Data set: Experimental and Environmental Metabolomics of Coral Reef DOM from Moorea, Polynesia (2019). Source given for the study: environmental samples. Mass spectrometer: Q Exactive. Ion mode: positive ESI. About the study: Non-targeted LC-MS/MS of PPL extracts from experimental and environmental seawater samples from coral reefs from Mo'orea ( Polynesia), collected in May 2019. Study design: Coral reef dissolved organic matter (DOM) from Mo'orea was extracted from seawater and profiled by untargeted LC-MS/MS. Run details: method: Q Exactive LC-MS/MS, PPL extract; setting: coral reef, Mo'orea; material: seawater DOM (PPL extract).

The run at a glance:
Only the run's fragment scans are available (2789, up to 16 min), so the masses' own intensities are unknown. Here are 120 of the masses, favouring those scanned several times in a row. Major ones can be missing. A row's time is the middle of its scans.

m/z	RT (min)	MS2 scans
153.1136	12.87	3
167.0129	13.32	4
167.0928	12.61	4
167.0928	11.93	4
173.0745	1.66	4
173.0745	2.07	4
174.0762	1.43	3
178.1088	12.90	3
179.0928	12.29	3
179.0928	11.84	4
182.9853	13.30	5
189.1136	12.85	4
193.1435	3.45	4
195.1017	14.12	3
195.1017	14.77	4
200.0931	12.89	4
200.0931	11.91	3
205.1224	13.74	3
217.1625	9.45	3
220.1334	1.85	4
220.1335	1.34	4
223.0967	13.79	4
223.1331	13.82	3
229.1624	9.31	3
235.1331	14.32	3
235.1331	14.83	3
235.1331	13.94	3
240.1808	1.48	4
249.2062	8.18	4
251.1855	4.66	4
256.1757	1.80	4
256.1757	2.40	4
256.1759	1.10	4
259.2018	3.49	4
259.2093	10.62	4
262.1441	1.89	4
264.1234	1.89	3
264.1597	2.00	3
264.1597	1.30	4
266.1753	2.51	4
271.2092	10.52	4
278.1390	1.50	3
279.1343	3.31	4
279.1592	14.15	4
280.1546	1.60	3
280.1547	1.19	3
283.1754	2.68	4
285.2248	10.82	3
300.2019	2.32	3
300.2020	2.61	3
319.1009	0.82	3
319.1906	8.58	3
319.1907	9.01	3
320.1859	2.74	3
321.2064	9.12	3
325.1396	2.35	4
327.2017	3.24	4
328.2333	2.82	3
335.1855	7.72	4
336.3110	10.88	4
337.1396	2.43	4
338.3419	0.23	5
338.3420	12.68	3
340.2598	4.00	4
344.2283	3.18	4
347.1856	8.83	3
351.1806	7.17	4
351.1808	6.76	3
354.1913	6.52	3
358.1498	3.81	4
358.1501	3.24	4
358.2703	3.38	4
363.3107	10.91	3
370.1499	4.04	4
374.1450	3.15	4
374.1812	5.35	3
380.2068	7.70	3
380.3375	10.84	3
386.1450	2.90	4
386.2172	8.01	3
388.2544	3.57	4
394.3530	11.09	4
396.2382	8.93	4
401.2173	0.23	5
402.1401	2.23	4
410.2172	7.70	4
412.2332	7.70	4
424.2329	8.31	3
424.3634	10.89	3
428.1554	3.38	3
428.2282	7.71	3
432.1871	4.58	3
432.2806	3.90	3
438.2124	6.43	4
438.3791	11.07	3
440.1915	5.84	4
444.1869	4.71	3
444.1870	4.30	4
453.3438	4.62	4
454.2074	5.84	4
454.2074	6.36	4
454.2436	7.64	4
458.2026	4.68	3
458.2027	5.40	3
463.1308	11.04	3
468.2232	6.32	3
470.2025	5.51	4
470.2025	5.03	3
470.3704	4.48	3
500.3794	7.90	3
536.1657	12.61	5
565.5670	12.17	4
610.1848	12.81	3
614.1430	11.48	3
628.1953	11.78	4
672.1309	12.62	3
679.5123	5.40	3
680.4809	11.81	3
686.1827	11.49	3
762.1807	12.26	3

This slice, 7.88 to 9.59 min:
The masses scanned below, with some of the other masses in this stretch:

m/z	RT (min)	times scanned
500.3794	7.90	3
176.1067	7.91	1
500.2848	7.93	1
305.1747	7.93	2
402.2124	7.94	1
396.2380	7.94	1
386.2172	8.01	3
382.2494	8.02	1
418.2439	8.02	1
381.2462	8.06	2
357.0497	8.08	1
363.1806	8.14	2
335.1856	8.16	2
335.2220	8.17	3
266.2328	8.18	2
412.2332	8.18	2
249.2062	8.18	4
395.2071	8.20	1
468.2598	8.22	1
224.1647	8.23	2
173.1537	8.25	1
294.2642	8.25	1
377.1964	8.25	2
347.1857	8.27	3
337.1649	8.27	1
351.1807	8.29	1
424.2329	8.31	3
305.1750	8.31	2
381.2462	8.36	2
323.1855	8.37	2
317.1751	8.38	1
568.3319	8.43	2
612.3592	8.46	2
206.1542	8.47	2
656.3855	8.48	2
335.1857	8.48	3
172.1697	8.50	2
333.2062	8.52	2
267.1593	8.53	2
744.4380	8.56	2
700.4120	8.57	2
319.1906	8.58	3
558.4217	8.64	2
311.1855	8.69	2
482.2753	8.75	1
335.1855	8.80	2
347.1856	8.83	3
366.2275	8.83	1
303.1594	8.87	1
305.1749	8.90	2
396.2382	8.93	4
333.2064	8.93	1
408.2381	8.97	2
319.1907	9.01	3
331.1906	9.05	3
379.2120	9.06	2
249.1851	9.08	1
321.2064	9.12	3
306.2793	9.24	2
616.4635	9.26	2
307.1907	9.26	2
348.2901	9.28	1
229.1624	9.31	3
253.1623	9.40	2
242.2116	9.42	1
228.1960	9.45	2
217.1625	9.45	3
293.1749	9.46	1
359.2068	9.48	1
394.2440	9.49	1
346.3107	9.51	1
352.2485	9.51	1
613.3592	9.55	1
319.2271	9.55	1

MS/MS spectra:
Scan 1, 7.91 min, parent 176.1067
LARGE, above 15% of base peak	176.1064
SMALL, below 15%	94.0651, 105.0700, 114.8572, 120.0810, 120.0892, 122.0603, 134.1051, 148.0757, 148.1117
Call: Ion formula probably C11H14NO+. A better scan would help confirm this. Confidence 0.84.
Fragment ions: 94.0651 = C6H8N+ (C5H6O lost); 105.0700 = C8H9+ (C3H5NO lost); 120.0810 = C8H10N+ (C3H4O lost); 122.0603 = C7H8NO+ (C4H6 lost); 148.0757 = C9H10NO+ (C2H4 lost); 148.1117 = C10H14N+ (CO lost); 176.1064 = precursor

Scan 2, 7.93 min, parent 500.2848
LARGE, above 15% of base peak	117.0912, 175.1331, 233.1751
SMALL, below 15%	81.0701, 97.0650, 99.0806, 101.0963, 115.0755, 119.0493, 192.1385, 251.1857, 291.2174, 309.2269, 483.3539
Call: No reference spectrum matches. Formula candidates: C25H42NO9+ 0.39. Low-mass fragments fit 117.0912 C6H13O2+, 115.0755 C6H11O2+, 99.0806 C6H11O+.

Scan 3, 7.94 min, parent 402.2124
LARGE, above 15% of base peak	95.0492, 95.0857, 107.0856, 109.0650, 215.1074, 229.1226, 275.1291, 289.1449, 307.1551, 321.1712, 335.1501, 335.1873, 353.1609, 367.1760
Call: Composition C19H32NO8+; not identified further. A better scan would help confirm this. Confidence 0.93.
Fragment ions: 95.0492 = C6H7O+; 95.0857 = C7H11+; 107.0856 = C8H11+; 109.0650 = C7H9O+; 215.1074 = C14H15O2+; 275.1291 = C16H19O4+; 307.1551 = C17H23O5+; 335.1501 = C18H23O6+; 353.1609 = C18H25O7+; 367.1760 = C19H27O7+ (H2O + NH3 lost)

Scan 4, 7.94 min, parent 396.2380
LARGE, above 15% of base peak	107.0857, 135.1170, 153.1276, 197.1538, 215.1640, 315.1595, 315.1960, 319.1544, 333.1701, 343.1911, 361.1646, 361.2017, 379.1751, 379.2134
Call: Ion C21H34NO6+, likely [M+NH4]+ of C21H30O6; structure open. Confidence 0.94.
Fragment ions: 107.0857 = C8H11+; 135.1170 = C10H15+; 153.1276 = C10H17O+; 197.1538 = C12H21O2+ (C9H13NO4 lost); 215.1640 = C12H23O3+ (C9H11NO3 lost); 315.1595 = C19H23O4+; 315.1960 = C20H27O3+; 319.1544 = C18H23O5+; 333.1701 = C19H25O5+; 343.1911 = C21H27O4+ (2 H2O + NH3 lost); 361.2017 = C21H29O5+ (H2O + NH3 lost)

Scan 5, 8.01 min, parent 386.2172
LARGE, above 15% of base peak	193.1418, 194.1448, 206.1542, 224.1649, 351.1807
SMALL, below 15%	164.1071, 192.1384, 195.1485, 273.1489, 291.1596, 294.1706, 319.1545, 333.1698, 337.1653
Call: Ion C19H32NO7+, likely [M+H]+ of C19H31NO7; structure open. A better scan would help confirm this. Confidence 0.83.
Fragment ions: 164.1071 = C10H14NO+; 192.1384 = C12H18NO+ (C7H14O6 lost); 206.1542 = C13H20NO+ (C6H12O6 lost); 224.1649 = C13H22NO2+ (C6H10O5 lost); 273.1489 = C17H21O3+; 291.1596 = C17H23O4+; 294.1706 = C16H24NO4+ (C3H8O3 lost); 319.1545 = C18H23O5+; 333.1698 = C19H25O5+ (2 H2O + NH3 lost); 337.1653 = C18H25O6+; 351.1807 = C19H27O6+ (H2O + NH3 lost)

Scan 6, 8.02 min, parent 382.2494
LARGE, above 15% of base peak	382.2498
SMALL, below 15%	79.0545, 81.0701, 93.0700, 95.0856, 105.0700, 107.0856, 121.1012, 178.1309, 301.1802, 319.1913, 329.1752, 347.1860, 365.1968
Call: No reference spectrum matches. No confident formula. Low-mass fragments fit 121.1012 C9H13+, 107.0856 C8H11+, 105.0700 C8H9+, 95.0856 C7H11+, 93.0700 C7H9+, 81.0701 C6H9+, 79.0545 C6H7+.

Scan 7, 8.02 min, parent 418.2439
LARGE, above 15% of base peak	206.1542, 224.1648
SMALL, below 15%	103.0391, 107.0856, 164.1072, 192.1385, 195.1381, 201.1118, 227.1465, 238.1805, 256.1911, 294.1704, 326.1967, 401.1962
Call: Ion formula probably C20H36NO8+. Confidence 0.74.
Fragment ions: 103.0391 = C4H7O3+; 164.1072 = C10H14NO+; 192.1385 = C12H18NO+; 195.1381 = C12H19O2+; 206.1542 = C13H20NO+; 224.1648 = C13H22NO2+ (C7H14O6 lost); 238.1805 = C14H24NO2+ (C6H12O6 lost); 326.1967 = C17H28NO5+ (C3H8O3 lost)

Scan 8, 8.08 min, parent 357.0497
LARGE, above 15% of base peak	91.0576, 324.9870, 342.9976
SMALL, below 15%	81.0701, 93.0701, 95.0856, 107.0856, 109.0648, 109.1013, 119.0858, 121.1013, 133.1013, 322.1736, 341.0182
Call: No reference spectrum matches. Formula candidates: C15H18ClN2O2S2+ 0.84; C12H13N4O7S+ 0.09. Top candidate: [M+H]+ of C15H17ClN2O2S2. Under C15H18ClN2O2S2+: peaks explained: 341.0182 C14H14ClN2O2S2+, 133.1013 C10H13+, 121.1013 C9H13+, 119.0858 C9H11+, 109.1013 C8H13+, 109.0648 C7H9O+, 107.0856 C8H11+, 95.0856 C7H11+, 93.0701 C7H9+, 91.0576 C4H11S+, 81.0701 C6H9+.

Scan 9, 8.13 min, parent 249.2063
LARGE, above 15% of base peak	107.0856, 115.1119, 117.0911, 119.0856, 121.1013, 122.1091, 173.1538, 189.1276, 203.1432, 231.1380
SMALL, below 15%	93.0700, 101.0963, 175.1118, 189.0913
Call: Ion C13H29O4+, likely [M+H]+ of C13H28O4; structure open. A better scan would help confirm this. Confidence 0.75.
Fragment ions: 93.0700 = C7H9+; 101.0963 = C6H13O+ (C7H16O3 lost); 107.0856 = C8H11+; 115.1119 = C7H15O+ (C6H14O3 lost); 117.0911 = C6H13O2+ (C7H16O2 lost); 119.0856 = C9H11+; 121.1013 = C9H13+; 173.1538 = C10H21O2+ (C3H8O2 lost)

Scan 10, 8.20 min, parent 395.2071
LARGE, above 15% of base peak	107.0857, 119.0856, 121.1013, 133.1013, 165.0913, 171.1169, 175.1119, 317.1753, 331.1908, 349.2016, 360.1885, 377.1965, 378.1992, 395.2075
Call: Composition C21H31O7+; not identified further. Another ion of the same compound would help confirm this. Confidence 0.95.
Fragment ions: 107.0857 = C8H11+; 119.0856 = C9H11+; 121.1013 = C9H13+; 133.1013 = C10H13+; 165.0913 = C10H13O2+; 171.1169 = C13H15+; 175.1119 = C12H15O+; 317.1753 = C19H25O4+ (C2H6O3 lost); 331.1908 = C20H27O4+ (CH2O2 + H2O lost); 349.2016 = C20H29O5+ (CH2O2 lost); 377.1965 = C21H29O6+ (H2O lost); 395.2075 = precursor

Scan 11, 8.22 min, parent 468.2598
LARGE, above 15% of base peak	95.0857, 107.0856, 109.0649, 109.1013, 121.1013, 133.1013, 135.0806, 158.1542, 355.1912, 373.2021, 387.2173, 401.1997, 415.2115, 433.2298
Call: Composition C24H38NO8+; not identified further. Confidence 0.98.
Fragment ions: 95.0857 = C7H11+; 107.0856 = C8H11+; 109.0649 = C7H9O+; 109.1013 = C8H13+; 121.1013 = C9H13+; 133.1013 = C10H13+; 135.0806 = C9H11O+; 158.1542 = C9H20NO+; 355.1912 = C22H27O4+; 373.2021 = C22H29O5+; 387.2173 = C23H31O5+; 415.2115 = C24H31O6+ (2 H2O + NH3 lost)

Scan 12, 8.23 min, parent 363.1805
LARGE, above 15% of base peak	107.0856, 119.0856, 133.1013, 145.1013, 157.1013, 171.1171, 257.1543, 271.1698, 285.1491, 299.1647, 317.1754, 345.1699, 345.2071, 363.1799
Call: Ion C20H27O6+, likely [M+H]+ of C20H26O6; structure open. Confidence 0.70.
Fragment ions: 107.0856 = C8H11+; 119.0856 = C9H11+; 133.1013 = C10H13+; 145.1013 = C11H13+; 157.1013 = C12H13+; 171.1171 = C13H15+ (C7H12O6 lost); 257.1543 = C17H21O2+ (C3H6O4 lost); 271.1698 = C18H23O2+ (C2H4O4 lost); 285.1491 = C18H21O3+ (C2H6O3 lost); 299.1647 = C19H23O3+ (CH2O2 + H2O lost); 317.1754 = C19H25O4+ (CH2O2 lost); 345.1699 = C20H25O5+ (H2O lost); 363.1799 = precursor

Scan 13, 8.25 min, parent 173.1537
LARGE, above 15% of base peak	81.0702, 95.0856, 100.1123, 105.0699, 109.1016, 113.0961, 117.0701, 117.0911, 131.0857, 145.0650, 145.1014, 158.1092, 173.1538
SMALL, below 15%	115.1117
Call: Ion C10H21O2+, likely [M+H]+ of C10H20O2; structure open.

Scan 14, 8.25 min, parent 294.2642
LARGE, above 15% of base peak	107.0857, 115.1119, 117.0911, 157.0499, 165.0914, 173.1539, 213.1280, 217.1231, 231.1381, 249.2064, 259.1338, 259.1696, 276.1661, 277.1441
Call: Ion C15H36NO4+, likely [M+NH4]+ of C15H32O4; structure open.

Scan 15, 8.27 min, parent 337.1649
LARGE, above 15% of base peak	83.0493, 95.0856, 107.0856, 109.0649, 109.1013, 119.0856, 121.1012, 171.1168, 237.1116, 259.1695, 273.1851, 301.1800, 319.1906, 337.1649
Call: Ion C18H25O6+, likely [M+H]+ of C18H24O6; structure open. Confidence 0.72.
Fragment ions: 83.0493 = C5H7O+; 95.0856 = C7H11+; 107.0856 = C8H11+; 109.0649 = C7H9O+; 109.1013 = C8H13+; 119.0856 = C9H11+; 121.1012 = C9H13+; 171.1168 = C13H15+ (C5H10O6 lost); 237.1116 = C13H17O4+ (C5H8O2 lost); 259.1695 = C17H23O2+ (CH2O4 lost); 337.1649 = precursor

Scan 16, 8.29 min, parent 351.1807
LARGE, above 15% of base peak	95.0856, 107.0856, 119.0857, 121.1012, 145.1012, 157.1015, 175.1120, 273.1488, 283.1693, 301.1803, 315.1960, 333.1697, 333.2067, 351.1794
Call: Composition C19H27O6+; not identified further. Confidence 0.99.
Fragment ions: 95.0856 = C7H11+; 107.0856 = C8H11+; 119.0857 = C9H11+; 121.1012 = C9H13+; 145.1012 = C11H13+; 157.1015 = C12H13+ (C7H14O6 lost); 175.1120 = C12H15O+ (C7H12O5 lost); 273.1488 = C17H21O3+ (C2H6O3 lost); 333.1697 = C19H25O5+ (H2O lost); 351.1794 = precursor

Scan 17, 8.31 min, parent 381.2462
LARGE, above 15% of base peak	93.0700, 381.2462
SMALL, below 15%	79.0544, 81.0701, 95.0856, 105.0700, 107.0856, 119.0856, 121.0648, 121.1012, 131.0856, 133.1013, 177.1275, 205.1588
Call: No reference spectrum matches. Formula candidates: C22H37O3S+ 0.54. Under C22H37O3S+: assigned ions: 205.1588 C14H21O+, 177.1275 C12H17O+, 133.1013 C10H13+, 131.0856 C10H11+, 121.1012 C9H13+, 121.0648 C8H9O+, 119.0856 C9H11+, 107.0856 C8H11+, 105.0700 C8H9+, 95.0856 C7H11+, 93.0700 C7H9+, 81.0701 C6H9+, 79.0544 C6H7+.

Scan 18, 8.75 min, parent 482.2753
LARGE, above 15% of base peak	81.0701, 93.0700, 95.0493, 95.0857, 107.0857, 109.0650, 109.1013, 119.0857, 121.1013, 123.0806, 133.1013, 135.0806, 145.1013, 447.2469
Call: Ion C25H40NO8+, likely [M+NH4]+ of C25H36O8; structure open. Confidence 0.96.
Fragment ions: 81.0701 = C6H9+; 93.0700 = C7H9+; 95.0493 = C6H7O+; 95.0857 = C7H11+; 107.0857 = C8H11+; 109.0650 = C7H9O+; 109.1013 = C8H13+; 119.0857 = C9H11+; 121.1013 = C9H13+; 123.0806 = C8H11O+; 133.1013 = C10H13+; 135.0806 = C9H11O+; 145.1013 = C11H13+
Chance of each structure for C25H36O8 [M+NH4]+: 9% fumigatonoid B, CC1C2C(=O)OC(C)(C2O)C23OOCC45CCC(=O)OC(C)(C)C4CCC(C)C5(CC12C)O3; 5% fumigatonoid C, CC1C2C(=O)OC(C)(OC34OCC56CCC(=O)OC(C)(C)C5CCC(C)C6(CC13C)O4)C2O; 86% none of these

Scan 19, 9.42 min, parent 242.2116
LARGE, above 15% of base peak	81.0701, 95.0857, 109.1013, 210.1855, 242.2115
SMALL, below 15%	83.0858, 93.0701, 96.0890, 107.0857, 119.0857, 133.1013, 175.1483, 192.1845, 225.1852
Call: Composition C14H28NO2+; not identified further. Confidence 1.00.
Fragment ions: 81.0701 = C6H9+ (C8H19NO2 lost); 83.0858 = C6H11+ (C8H17NO2 lost); 93.0701 = C7H9+; 95.0857 = C7H11+ (C7H17NO2 lost); 107.0857 = C8H11+; 109.1013 = C8H13+ (C6H15NO2 lost); 119.0857 = C9H11+; 133.1013 = C10H13+; 175.1483 = C13H19+; 210.1855 = C13H24NO+ (CH4O lost); 225.1852 = C14H25O2+ (NH3 lost); 242.2115 = precursor

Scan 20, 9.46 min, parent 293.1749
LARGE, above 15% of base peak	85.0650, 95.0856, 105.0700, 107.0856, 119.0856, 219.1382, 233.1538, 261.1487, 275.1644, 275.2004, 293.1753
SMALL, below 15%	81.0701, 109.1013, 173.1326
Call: Composition C17H25O4+; not identified further. Confidence 1.00.
Fragment ions: 81.0701 = C6H9+; 85.0650 = C5H9O+; 95.0856 = C7H11+ (C10H14O4 lost); 105.0700 = C8H9+ (C9H16O4 lost); 107.0856 = C8H11+ (C9H14O4 lost); 109.1013 = C8H13+ (C9H12O4 lost); 119.0856 = C9H11+ (C8H14O4 lost); 173.1326 = C13H17+ (C4H8O4 lost); 219.1382 = C14H19O2+ (C3H6O2 lost); 233.1538 = C15H21O2+ (C2H4O2 lost); 261.1487 = C16H21O3+ (CH4O lost); 275.1644 = C17H23O3+ (H2O lost); 293.1753 = precursor

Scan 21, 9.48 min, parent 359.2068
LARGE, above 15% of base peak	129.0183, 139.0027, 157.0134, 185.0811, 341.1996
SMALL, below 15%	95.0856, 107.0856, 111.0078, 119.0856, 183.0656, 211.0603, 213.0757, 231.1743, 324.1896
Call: Ion C18H31O7+, likely [M+H]+ of C18H30O7; structure open. Confidence 0.90.
Fragment ions: 95.0856 = C7H11+; 107.0856 = C8H11+; 111.0078 = C5H3O3+; 119.0856 = C9H11+; 129.0183 = C5H5O4+; 157.0134 = C6H5O5+; 183.0656 = C9H11O4+ (C9H20O3 lost); 185.0811 = C9H13O4+ (C9H18O3 lost); 213.0757 = C10H13O5+ (C8H18O2 lost); 231.1743 = C16H23O+

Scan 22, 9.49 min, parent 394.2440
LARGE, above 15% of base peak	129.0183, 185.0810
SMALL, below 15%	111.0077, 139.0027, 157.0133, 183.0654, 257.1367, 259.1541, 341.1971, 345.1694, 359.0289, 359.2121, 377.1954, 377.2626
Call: Ion C18H36NO8+, likely [M+NH4]+ of C18H32O8; structure open. Confidence 0.97. Class: Carboxylic acids and derivatives.
Fragment ions: 111.0077 = C5H3O3+; 129.0183 = C5H5O4+; 157.0133 = C6H5O5+; 185.0810 = C9H13O4+; 259.1541 = C13H23O5+ (C5H13NO3 lost); 341.1971 = C18H29O6+ (2 H2O + NH3 lost)

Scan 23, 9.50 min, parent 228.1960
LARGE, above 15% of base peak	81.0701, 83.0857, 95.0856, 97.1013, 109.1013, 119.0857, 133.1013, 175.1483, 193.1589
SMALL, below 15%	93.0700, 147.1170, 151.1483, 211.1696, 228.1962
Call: Composition C13H26NO2+; not identified further. Confidence 1.00. Class: Fatty Acyls.
Fragment ions: 81.0701 = C6H9+ (C7H17NO2 lost); 83.0857 = C6H11+ (C7H15NO2 lost); 93.0700 = C7H9+; 95.0856 = C7H11+ (C6H15NO2 lost); 97.1013 = C7H13+ (C6H13NO2 lost); 109.1013 = C8H13+ (C5H13NO2 lost); 119.0857 = C9H11+; 133.1013 = C10H13+; 147.1170 = C11H15+; 151.1483 = C11H19+ (C2H7NO2 lost); 175.1483 = C13H19+ (2 H2O + NH3 lost); 193.1589 = C13H21O+ (H2O + NH3 lost); 211.1696 = C13H23O2+ (NH3 lost); 228.1962 = precursor

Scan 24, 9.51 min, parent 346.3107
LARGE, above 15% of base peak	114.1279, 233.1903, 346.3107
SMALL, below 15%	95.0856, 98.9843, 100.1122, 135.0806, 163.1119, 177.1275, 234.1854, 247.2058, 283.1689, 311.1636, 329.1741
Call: Ion C23H40NO+, likely [M+H]+ of C23H39NO; structure open. Confidence 0.71.
Fragment ions: 95.0856 = C7H11+; 100.1122 = C6H14N+; 114.1279 = C7H16N+; 135.0806 = C9H11O+; 163.1119 = C11H15O+ (C12H25N lost); 177.1275 = C12H17O+ (C11H23N lost); 233.1903 = C16H25O+ (C7H15N lost); 234.1854 = C15H24NO+ (C8H16 lost); 247.2058 = C17H27O+ (C6H13N lost); 346.3107 = precursor

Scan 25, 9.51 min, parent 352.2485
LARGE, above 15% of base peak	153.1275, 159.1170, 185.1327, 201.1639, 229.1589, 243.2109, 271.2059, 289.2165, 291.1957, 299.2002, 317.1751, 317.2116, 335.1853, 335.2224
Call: Ion C20H34NO4+, likely [M+NH4]+ of C20H30O4; structure open. Confidence 0.98.
Fragment ions: 153.1275 = C10H17O+ (C10H17NO3 lost); 159.1170 = C12H15+ (C8H19NO4 lost); 185.1327 = C14H17+; 201.1639 = C15H21+ (C5H13NO4 lost); 243.2109 = C18H27+ (C2H7NO4 lost); 271.2059 = C19H27O+; 289.2165 = C19H29O2+ (CH5NO2 lost); 291.1957 = C18H27O3+ (C2H7NO lost); 299.2002 = C20H27O2+ (2 H2O + NH3 lost); 317.2116 = C20H29O3+ (H2O + NH3 lost); 335.2224 = C20H31O4+ (NH3 lost)

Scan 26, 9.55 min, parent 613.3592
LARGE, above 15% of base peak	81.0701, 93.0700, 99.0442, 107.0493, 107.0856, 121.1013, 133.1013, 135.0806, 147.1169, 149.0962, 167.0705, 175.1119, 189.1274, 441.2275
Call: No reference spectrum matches. Formula candidates: C32H53O11+ 0.77. Under C32H53O11+: peaks explained: 189.1274 C13H17O+, 175.1119 C12H15O+, 167.0705 C9H11O3+, 149.0962 C10H13O+, 147.1169 C11H15+, 135.0806 C9H11O+, 133.1013 C10H13+, 121.1013 C9H13+, 107.0856 C8H11+, 107.0493 C7H7O+, 99.0442 C5H7O2+, 93.0700 C7H9+, 81.0701 C6H9+.

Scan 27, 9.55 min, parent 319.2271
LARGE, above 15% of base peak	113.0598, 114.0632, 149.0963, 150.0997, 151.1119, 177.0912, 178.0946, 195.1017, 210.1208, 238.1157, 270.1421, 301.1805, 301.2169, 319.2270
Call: Composition C20H31O3+; not identified further. Confidence 1.00.
Fragment ions: 113.0598 = C6H9O2+; 149.0963 = C10H13O+ (C10H18O2 lost); 151.1119 = C10H15O+ (C10H16O2 lost); 177.0912 = C11H13O2+ (C9H18O lost); 195.1017 = C11H15O3+ (C9H16 lost); 301.2169 = C20H29O2+ (H2O lost); 319.2270 = precursor

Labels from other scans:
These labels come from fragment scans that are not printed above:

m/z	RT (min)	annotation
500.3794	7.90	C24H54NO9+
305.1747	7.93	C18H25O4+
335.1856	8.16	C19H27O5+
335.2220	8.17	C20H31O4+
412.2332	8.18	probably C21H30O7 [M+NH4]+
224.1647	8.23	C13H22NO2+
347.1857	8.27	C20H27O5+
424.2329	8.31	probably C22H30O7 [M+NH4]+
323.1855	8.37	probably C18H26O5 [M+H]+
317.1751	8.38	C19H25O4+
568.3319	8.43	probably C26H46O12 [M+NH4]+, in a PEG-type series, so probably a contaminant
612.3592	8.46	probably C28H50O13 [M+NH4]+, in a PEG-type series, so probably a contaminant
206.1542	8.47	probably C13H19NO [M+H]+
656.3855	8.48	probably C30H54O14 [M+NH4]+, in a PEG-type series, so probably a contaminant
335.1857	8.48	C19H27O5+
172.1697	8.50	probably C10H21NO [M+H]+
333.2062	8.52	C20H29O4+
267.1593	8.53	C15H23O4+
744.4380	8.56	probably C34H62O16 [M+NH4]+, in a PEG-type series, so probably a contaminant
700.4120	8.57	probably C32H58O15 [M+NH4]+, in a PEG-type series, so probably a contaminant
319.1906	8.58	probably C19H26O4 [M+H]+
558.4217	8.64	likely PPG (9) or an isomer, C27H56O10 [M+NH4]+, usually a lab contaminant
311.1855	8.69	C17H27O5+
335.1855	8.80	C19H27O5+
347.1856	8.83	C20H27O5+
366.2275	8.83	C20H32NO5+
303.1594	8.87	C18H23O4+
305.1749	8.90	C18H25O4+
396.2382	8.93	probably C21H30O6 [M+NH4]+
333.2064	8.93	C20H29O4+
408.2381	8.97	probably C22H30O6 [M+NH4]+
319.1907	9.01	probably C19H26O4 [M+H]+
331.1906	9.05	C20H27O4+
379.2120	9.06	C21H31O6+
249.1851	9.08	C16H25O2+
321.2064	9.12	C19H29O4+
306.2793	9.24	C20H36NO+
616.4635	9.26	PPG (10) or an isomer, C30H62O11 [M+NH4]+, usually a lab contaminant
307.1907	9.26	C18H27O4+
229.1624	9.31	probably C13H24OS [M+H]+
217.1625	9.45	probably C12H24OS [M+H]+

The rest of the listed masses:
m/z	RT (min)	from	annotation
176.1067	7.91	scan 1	tentatively C11H14NO+
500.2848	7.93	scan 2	no label
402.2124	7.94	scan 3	probably C19H32NO8+
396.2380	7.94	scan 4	probably C21H30O6 [M+NH4]+
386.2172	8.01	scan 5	probably C19H31NO7 [M+H]+
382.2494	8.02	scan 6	no label
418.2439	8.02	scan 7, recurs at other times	tentatively C20H36NO8+ (perhaps background, or a peak's tail)
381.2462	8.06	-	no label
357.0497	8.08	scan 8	no label
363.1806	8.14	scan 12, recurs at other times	probably C20H26O6 [M+H]+ (perhaps background, or a peak's tail)
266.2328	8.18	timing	probably [M+NH4]+ of the molecule that gives 249.2062 (C13H28O4)
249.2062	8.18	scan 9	probably C13H28O4 [M+H]+
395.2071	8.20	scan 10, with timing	probably [M+H]+ of the molecule that gives 412.2332 (C21H30O7)
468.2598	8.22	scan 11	C24H38NO8+
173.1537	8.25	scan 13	probably C10H20O2 [M+H]+
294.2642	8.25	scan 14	probably C15H32O4 [M+NH4]+
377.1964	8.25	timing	probably [M+H-H2O]+ of the molecule that gives 412.2332 (C21H30O7)
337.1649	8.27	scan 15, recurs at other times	probably C18H24O6 [M+H]+ (perhaps background, or a peak's tail)
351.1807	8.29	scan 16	C19H27O6+
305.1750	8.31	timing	probably [M+H-H2O]+ of the molecule that gives 323.1855 (C18H26O5)
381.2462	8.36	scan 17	no label
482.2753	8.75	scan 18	probably C25H36O8 [M+NH4]+
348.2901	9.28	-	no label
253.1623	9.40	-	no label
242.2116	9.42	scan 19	C14H28NO2+
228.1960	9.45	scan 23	C13H26NO2+
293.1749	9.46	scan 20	C17H25O4+
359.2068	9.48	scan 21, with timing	probably [M+H-H2O]+ of the molecule that gives 394.2440 (C18H32O8)
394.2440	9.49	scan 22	probably C18H32O8 [M+NH4]+
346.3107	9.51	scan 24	probably C23H39NO [M+H]+
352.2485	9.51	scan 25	probably C20H30O4 [M+NH4]+
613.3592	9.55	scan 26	no label
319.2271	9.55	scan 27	C20H31O3+

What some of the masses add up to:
- At 8.18 min, 3 masses probably come from one molecule, C21H30O7: 412.2332 [M+NH4]+, 395.2071 [M+H]+ and 377.1964 [M+H-H2O]+.
- At 8.18 min, 2 masses probably come from one molecule, C13H28O4: 249.2062 [M+H]+ and 266.2328 [M+NH4]+.
- At 8.37 min, 2 masses probably come from one molecule, C18H26O5: 323.1855 [M+H]+ and 305.1750 [M+H-H2O]+.
- At 9.49 min, 2 masses probably come from one molecule, C18H32O8: 394.2440 [M+NH4]+ and 359.2068 [M+H-H2O]+.